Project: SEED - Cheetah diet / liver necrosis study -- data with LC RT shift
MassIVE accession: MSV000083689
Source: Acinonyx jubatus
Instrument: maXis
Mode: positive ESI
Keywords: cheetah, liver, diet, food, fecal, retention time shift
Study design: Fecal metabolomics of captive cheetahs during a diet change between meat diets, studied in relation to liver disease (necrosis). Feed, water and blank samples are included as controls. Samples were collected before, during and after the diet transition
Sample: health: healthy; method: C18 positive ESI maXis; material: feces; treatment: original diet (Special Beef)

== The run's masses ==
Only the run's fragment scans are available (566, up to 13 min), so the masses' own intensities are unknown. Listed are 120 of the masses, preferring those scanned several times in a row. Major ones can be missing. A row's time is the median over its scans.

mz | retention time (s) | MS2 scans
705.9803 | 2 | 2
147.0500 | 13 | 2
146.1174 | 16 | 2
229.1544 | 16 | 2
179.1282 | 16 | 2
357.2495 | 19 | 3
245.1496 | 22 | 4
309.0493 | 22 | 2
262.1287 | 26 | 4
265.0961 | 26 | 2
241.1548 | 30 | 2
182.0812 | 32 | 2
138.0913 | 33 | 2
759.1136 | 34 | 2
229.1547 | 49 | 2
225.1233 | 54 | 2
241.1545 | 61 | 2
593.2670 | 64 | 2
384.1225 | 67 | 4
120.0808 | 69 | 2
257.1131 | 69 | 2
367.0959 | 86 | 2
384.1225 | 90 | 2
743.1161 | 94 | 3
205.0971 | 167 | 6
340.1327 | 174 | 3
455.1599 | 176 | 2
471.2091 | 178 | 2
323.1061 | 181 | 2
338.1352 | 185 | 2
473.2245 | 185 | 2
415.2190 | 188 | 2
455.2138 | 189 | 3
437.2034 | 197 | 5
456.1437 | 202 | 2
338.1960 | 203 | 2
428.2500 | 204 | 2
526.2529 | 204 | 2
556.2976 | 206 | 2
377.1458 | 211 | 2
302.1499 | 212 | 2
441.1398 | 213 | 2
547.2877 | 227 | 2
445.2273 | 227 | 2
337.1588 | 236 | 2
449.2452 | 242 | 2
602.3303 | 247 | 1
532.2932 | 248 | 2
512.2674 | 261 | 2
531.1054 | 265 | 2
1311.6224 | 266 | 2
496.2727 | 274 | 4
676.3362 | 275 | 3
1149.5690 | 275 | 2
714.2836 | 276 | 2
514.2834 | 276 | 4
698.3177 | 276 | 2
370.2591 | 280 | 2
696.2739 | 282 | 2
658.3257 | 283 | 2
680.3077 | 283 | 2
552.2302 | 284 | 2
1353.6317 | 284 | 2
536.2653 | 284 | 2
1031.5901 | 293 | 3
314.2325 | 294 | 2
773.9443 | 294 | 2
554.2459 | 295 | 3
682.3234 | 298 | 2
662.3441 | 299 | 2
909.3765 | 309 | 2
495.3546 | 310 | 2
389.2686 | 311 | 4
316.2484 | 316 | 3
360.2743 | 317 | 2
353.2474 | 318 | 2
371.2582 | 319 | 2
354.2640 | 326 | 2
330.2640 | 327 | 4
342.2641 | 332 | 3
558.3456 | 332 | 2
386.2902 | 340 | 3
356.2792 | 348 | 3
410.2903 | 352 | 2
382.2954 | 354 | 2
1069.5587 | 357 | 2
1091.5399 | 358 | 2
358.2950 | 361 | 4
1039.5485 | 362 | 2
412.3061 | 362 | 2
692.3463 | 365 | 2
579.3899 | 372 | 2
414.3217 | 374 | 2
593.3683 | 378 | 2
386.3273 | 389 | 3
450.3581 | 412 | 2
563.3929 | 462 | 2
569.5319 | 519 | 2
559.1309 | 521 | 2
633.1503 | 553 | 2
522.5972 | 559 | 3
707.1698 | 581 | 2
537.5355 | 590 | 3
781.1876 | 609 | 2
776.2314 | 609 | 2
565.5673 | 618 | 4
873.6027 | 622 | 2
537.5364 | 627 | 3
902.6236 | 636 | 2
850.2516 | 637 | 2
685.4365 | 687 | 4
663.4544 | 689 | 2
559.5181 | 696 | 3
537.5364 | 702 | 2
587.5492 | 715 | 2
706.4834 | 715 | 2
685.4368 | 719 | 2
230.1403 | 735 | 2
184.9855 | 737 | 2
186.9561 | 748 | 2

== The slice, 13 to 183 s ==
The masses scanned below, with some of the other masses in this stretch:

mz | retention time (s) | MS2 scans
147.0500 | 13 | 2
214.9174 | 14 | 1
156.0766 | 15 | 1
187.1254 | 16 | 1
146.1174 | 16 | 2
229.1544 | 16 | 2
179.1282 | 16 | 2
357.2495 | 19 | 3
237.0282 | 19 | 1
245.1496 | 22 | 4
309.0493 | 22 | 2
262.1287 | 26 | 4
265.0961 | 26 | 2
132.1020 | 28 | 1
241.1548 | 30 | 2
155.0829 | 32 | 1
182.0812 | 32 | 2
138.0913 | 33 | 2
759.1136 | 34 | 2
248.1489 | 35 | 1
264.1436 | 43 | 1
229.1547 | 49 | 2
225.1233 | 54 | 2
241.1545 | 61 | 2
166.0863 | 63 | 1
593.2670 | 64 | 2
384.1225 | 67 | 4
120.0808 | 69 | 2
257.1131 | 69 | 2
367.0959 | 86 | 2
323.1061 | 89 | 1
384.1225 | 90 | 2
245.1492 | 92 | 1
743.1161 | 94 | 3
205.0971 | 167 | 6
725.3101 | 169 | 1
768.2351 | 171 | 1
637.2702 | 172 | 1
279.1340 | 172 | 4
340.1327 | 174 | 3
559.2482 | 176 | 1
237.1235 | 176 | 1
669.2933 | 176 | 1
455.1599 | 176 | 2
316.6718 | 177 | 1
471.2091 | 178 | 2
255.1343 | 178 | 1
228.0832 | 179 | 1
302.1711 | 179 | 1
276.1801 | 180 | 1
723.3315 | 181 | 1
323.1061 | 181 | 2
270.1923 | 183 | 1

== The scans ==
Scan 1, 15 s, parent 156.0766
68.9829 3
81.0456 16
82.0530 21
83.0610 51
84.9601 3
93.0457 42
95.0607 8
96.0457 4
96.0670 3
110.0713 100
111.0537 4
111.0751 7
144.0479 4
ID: Ion formula C6H10N3O2+; adduct and structure open. May be an in-source fragment. Confidence 0.97.

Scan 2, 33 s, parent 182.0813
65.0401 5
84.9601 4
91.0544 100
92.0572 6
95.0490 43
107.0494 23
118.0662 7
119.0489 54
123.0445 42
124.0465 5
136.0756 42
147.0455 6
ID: Putatively Tyrosine (C9H11NO3, [M+H]+): NC(Cc1ccc(O)cc1)C(=O)O. Compound class: Organic acids and derivatives > Carboxylic acids and derivatives.

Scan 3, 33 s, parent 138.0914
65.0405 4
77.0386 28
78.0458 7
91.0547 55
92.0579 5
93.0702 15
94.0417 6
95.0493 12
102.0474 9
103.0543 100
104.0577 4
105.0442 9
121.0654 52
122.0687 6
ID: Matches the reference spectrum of Tyramine. Formula C8H11NO, ion [M+H]+, structure NCCc1ccc(O)cc1. Ambiguous: m-Tyramine (NCCc1cccc(O)c1) fits too. (Benzenoids > Benzene and substituted derivatives)

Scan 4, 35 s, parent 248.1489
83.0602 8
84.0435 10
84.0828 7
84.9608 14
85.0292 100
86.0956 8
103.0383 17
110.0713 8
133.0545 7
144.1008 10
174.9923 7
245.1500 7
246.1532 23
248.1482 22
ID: CAR 4:0;O, C11H21NO5, [M+H]+; acylcarnitine by its class-specific fragments. The places of the oxygens and of any double bond are not determined.

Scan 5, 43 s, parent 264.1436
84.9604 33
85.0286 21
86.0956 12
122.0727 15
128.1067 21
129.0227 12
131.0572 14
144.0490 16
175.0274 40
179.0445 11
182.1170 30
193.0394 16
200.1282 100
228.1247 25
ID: Likely formula C11H21NO6 ([M+H]+, ion C11H22NO6+). Confidence 0.97.
Ranked candidates for C11H21NO6 [M+H]+:
CC(C)CC(NCC(=O)C(O)C(O)CO)C(=O)O: 20%
CC(C)CC(NCC1(O)OCC(O)C1O)C(=O)O (in silico): 7%
other: 73%

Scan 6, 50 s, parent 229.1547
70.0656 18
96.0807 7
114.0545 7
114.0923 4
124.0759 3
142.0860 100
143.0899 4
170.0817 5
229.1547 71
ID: [M]+ of C11H21N2O3; best candidate, uncertain: Tmap, CC(C(=O)N1CCCC1C(=O)[O-])[N+](C)(C)C. Confidence 0.69.
Ranked candidates:
Tmap, CC(C(=O)N1CCCC1C(=O)[O-])[N+](C)(C)C as [M]+: 69%
C[N+](C)(C)CCC(=O)N1CCCC1C(=O)O as [M]+ (in silico): 3%
other: 28%

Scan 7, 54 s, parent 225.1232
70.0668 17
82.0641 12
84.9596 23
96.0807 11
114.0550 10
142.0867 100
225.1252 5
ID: Likely formula C11H16N2O3 ([M+H]+, ion C11H17N2O3+). Confidence 0.96. Likely class: Carboxylic acids and derivatives.

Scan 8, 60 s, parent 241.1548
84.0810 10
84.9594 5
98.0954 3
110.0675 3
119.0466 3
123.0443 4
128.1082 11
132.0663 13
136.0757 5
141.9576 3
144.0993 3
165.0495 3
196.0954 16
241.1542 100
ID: Ion formula C12H21N2O3+; adduct and structure open. A better scan would help confirm this.

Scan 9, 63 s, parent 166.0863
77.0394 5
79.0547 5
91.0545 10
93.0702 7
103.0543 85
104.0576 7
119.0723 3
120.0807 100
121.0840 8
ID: Putatively Phenylalanine (C9H11NO2, [M+H]+): NC(Cc1ccccc1)C(=O)O Stereochemistry is not determined. Class: Carboxylic acids and derivatives.

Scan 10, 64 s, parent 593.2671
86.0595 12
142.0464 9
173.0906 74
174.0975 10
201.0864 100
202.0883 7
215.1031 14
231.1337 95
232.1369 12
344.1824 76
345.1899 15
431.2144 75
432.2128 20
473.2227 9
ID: Likely formula C24H40N4O13 ([M+H]+, ion C24H41N4O13+). Confidence 0.93. Likely class: Carboxylic acids and derivatives.
Ranked candidates for C24H40N4O13 [M+H]+:
CC(C)C(NC(=O)C1CC(O)CN1C(=O)C1CC(O)CN1C(=O)C(N)COC1OC(CO)C(O)C(O)C1O)C(=O)O (in silico): 14%
other: 86%

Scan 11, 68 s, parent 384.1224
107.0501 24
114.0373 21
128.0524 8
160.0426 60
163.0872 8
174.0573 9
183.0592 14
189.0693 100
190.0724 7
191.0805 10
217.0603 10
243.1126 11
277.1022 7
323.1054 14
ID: [M+H]+ of C16H21N3O6S; a weak lead is amoxicilloic acid, CC1(C)SC(C(NC(=O)C(N)c2ccc(O)cc2)C(=O)O)NC1C(=O)O or something close to it. Confidence 0.59.

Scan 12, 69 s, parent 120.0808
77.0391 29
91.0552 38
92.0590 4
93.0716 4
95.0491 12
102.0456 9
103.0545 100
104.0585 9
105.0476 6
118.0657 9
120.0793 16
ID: Ion formula C8H10N+; adduct and structure open. Confidence 1.00.

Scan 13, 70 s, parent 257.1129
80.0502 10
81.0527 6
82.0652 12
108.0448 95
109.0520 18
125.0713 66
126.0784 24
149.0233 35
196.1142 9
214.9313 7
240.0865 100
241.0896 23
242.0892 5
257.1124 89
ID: [M+H]+ of C11H16N2O5; best candidate, uncertain: 1-(beta-Ribofuranosyl)-1,4-dihydronicotinamide, NC(=O)C1=CN(C2OC(CO)C(O)C2O)C=CC1. Confidence 0.56.
Ranked candidates for C11H16N2O5 [M+H]+:
1-(beta-Ribofuranosyl)-1,4-dihydronicotinamide, NC(=O)C1=CN(C2OC(CO)C(O)C2O)C=CC1: 56%
NC(=O)C1=CN(C2(O)COC(CO)C2O)C=CC1: 3%
other: 41%

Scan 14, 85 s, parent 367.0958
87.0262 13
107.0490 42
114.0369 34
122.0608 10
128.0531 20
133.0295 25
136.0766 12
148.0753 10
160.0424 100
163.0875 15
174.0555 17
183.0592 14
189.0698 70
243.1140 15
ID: Likely formula C16H18N2O6S ([M+H]+, ion C16H19N2O6S+). Confidence 0.89.

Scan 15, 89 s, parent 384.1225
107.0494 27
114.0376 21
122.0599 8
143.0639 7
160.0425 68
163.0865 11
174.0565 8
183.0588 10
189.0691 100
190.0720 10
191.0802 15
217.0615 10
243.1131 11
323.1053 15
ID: [M+H]+ of C16H21N3O6S; a weak lead is amoxicilloic acid, CC1(C)SC(C(NC(=O)C(N)c2ccc(O)cc2)C(=O)O)NC1C(=O)O or something close to it. Confidence 0.59.

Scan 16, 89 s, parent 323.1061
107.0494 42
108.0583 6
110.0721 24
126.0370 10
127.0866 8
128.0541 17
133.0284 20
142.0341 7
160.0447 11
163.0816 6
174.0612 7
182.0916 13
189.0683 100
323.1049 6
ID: Best ion formula, uncertain: C15H19N2O4S+. This ion alone may not settle the call.

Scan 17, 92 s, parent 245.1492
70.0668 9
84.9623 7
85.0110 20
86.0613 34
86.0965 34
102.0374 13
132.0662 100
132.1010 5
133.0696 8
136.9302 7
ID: Likely formula C11H20N2O4 ([M+H]+, ion C11H21N2O4+). Confidence 0.92. Likely class: Carboxylic acids and derivatives. A better scan would help confirm this.
Ranked candidates for C11H20N2O4 [M+H]+:
CC(C)CC(N)C(=O)N1CC(O)CC1C(=O)O: 18%
isoleucyl-hydroxyproline, CCC(C)C(N)C(=O)N1CC(O)CC1C(=O)O: 15%
other: 67%

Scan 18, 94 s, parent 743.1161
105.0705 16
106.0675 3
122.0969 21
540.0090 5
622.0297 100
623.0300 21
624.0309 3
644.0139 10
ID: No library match. No confident formula. Small ions: 122.0969 C8H12N+, 105.0705 C8H9+.

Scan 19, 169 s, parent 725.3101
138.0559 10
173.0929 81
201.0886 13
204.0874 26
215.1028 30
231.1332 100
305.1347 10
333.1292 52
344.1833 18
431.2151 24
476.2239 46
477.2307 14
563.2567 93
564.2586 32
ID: Best ion formula, uncertain: C29H49N4O17+. Confidence 0.71.

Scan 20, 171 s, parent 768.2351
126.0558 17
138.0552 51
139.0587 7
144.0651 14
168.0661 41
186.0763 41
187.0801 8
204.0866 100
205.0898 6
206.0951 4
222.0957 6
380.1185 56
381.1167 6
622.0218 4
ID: Likely formula C34H41NO19 ([M+H]+, ion C34H42NO19+). Confidence 0.72.

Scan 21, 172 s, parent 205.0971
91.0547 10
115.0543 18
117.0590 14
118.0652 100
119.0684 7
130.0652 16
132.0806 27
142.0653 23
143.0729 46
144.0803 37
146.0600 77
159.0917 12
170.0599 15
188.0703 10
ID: Neutral formula C11H12N2O2 ([M+H]+); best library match Tryptophan, SMILES NC(Cc1c[nH]c2ccccc12)C(=O)O. Compound class: Organoheterocyclic compounds > Indoles and derivatives.

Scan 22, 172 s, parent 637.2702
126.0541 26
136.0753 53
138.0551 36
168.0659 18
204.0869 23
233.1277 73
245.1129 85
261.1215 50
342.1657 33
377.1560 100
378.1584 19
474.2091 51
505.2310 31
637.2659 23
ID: Likely formula C29H40N4O12 ([M+H]+, ion C29H41N4O12+). Confidence 0.73.

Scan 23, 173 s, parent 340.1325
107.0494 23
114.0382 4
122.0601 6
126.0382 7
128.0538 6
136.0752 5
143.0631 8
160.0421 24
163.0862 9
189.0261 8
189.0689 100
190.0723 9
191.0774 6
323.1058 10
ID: [M+H]+ of C15H21N3O4S; best candidate, uncertain: CC1(C)SC(CNC(=O)C(N)c2ccc(O)cc2)NC1C(=O)O. Confidence 0.61. Likely class: Carboxylic acids and derivatives.
Ranked candidates for C15H21N3O4S [M+H]+:
CC1(C)SC(CNC(=O)C(N)c2ccc(O)cc2)NC1C(=O)O: 61%
other: 39%

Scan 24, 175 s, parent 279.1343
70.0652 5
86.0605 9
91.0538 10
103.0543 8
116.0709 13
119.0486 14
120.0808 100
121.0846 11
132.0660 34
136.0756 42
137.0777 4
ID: [M+H]+ of C14H18N2O4; a weak lead is tyrosyl-proline, NC(Cc1ccc(O)cc1)C(=O)N1CCCC1C(=O)O or something close to it. Confidence 0.54. Likely class: Carboxylic acids and derivatives.

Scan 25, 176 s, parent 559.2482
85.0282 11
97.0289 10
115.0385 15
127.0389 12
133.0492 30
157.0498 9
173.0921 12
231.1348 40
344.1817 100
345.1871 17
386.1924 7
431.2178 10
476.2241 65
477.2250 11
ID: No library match. No confident formula. Small ions: 173.0921 C7H13N2O3+, 127.0389 C6H7O3+, 115.0385 C5H7O3+, 97.0289 C5H5O2+, 85.0282 C4H5O2+.

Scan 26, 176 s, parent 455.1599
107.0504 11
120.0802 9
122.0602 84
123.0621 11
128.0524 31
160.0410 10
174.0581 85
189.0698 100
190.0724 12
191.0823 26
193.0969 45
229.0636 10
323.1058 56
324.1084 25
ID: Likely formula C19H26N4O7S ([M+H]+, ion C19H27N4O7S+). Confidence 0.82. Likely class: Carboxylic acids and derivatives.
Ranked candidates for C19H26N4O7S [M+H]+:
CC(N)C(=O)NC(C(=O)NC(C(=O)O)C1NC(C(=O)O)C(C)(C)S1)c1ccc(O)cc1 (in silico): 10%
other: 90%

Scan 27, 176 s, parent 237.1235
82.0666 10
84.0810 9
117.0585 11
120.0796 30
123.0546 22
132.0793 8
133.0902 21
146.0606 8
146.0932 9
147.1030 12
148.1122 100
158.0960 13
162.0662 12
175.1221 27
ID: Likely formula C12H16N2O3 ([M+H]+, ion C12H17N2O3+). A better scan would help confirm this. Confidence 0.90.
Ranked candidates for C12H16N2O3 [M+H]+:
beta-Ala-Phe, NCCC(=O)NC(Cc1ccccc1)C(=O)O: 12%
Ala-phe, CC(N)C(=O)NC(Cc1ccccc1)C(=O)O: 4%
other: 84%

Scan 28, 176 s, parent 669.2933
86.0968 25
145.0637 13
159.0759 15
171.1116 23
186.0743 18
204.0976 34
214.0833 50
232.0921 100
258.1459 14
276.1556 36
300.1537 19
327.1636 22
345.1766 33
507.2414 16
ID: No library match. No confident formula. Losses from the precursor: C6H10O5 to 507.2414. Small ions: 159.0759 C6H11N2O3+, 86.0968 C5H12N+.

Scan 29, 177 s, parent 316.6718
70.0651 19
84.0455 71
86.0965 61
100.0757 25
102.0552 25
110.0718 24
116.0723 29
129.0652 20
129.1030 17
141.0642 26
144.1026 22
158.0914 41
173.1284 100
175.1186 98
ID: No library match. No confident formula. Small ions: 102.0552 C4H8NO2+, 100.0757 C5H10NO+, 86.0965 C5H12N+, 70.0651 C4H8N+.

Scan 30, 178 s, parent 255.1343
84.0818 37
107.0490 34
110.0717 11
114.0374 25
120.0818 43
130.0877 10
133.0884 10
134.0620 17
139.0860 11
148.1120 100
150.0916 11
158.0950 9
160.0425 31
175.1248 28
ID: Ion formula C12H19N2O4+; adduct and structure open. This ion alone may not settle the call. Confidence 0.96.

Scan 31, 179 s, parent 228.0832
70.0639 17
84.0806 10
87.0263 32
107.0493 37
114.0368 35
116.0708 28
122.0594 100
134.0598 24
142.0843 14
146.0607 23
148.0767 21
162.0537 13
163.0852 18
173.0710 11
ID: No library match. No confident formula. Small ions: 116.0708 C5H10NO2+, 84.0806 C5H10N+.

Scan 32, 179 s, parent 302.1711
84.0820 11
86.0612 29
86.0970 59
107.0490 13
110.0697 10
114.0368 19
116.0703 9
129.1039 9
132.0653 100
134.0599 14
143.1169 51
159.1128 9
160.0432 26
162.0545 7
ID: Likely formula C13H23N3O5 ([M+H]+, ion C13H24N3O5+). Confidence 0.93. Likely class: Carboxylic acids and derivatives. A better scan would help confirm this.
Ranked candidates for C13H23N3O5 [M+H]+:
CC(C)CC(NC(=O)CN)C(=O)N1CC(O)CC1C(=O)O: 24%
CCC(C)C(NC(=O)CN)C(=O)N1CC(O)CC1C(=O)O (in silico): 6%
other: 70%

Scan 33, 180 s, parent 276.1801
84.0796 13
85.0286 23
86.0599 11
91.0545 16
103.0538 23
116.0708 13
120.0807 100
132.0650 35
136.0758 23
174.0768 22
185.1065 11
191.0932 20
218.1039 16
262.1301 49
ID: Best ion formula, uncertain: C13H26NO5+. A better scan would help confirm this. Confidence 0.72.

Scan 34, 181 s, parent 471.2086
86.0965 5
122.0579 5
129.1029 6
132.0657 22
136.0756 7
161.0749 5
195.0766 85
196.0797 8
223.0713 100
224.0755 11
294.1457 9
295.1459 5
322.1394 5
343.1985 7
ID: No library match. No confident formula. Small ions: 136.0756 C8H10NO+, 132.0657 C5H10NO3+, 129.1029 C6H13N2O+.

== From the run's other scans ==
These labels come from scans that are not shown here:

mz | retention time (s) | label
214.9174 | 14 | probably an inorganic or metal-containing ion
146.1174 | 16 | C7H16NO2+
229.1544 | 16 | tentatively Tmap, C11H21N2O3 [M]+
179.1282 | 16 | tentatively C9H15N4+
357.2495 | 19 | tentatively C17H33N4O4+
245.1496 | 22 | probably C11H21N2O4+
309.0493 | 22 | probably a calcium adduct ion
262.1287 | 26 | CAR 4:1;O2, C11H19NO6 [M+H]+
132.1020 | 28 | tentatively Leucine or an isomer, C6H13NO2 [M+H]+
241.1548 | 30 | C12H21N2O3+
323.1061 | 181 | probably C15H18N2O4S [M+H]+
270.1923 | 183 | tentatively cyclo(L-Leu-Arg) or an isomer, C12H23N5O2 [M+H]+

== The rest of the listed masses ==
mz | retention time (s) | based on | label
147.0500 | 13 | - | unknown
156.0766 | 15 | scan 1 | probably C6H10N3O2+
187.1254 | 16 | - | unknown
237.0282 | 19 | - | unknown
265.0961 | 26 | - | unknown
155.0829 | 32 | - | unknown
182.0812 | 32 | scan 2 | putatively Tyrosine, C9H11NO3 [M+H]+
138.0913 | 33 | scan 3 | putatively Tyramine or an isomer, C8H11NO [M+H]+
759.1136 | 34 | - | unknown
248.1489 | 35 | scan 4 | CAR 4:0;O, C11H21NO5 [M+H]+
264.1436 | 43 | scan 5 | probably C11H21NO6 [M+H]+
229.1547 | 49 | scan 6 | tentatively Tmap, C11H21N2O3 [M]+
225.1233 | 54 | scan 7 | probably C11H16N2O3 [M+H]+
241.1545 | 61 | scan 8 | probably C12H21N2O3+
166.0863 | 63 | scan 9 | putatively Phenylalanine, C9H11NO2 [M+H]+
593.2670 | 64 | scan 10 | probably C24H40N4O13 [M+H]+
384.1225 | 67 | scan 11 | tentatively amoxicilloic acid or an isomer, C16H21N3O6S [M+H]+
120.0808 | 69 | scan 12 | C8H10N+
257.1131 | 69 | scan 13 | tentatively 1-(beta-Ribofuranosyl)-1,4-dihydronicotinamide, C11H16N2O5 [M+H]+
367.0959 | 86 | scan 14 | probably C16H18N2O6S [M+H]+
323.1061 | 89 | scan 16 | tentatively C15H19N2O4S+
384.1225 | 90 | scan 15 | tentatively amoxicilloic acid or an isomer, C16H21N3O6S [M+H]+
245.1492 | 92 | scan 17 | probably C11H20N2O4 [M+H]+
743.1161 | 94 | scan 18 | unknown
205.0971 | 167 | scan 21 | putatively Tryptophan, C11H12N2O2 [M+H]+
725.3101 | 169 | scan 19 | tentatively C29H49N4O17+
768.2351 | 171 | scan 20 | probably C34H41NO19 [M+H]+
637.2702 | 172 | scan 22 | probably C29H40N4O12 [M+H]+
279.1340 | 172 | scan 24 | tentatively tyrosyl-proline or an isomer, C14H18N2O4 [M+H]+
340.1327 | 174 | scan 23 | tentatively CC1(C)SC(CNC(=O)C(N)c2ccc(O)cc2)NC1C(=O)O, C15H21N3O4S [M+H]+
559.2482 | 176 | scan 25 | unknown
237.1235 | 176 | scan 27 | probably C12H16N2O3 [M+H]+
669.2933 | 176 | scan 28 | unknown
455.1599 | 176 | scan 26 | probably C19H26N4O7S [M+H]+
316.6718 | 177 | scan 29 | unknown
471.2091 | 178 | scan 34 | unknown
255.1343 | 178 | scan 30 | probably C12H19N2O4+
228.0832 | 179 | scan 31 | unknown
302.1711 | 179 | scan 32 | probably C13H23N3O5 [M+H]+
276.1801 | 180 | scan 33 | tentatively C13H26NO5+
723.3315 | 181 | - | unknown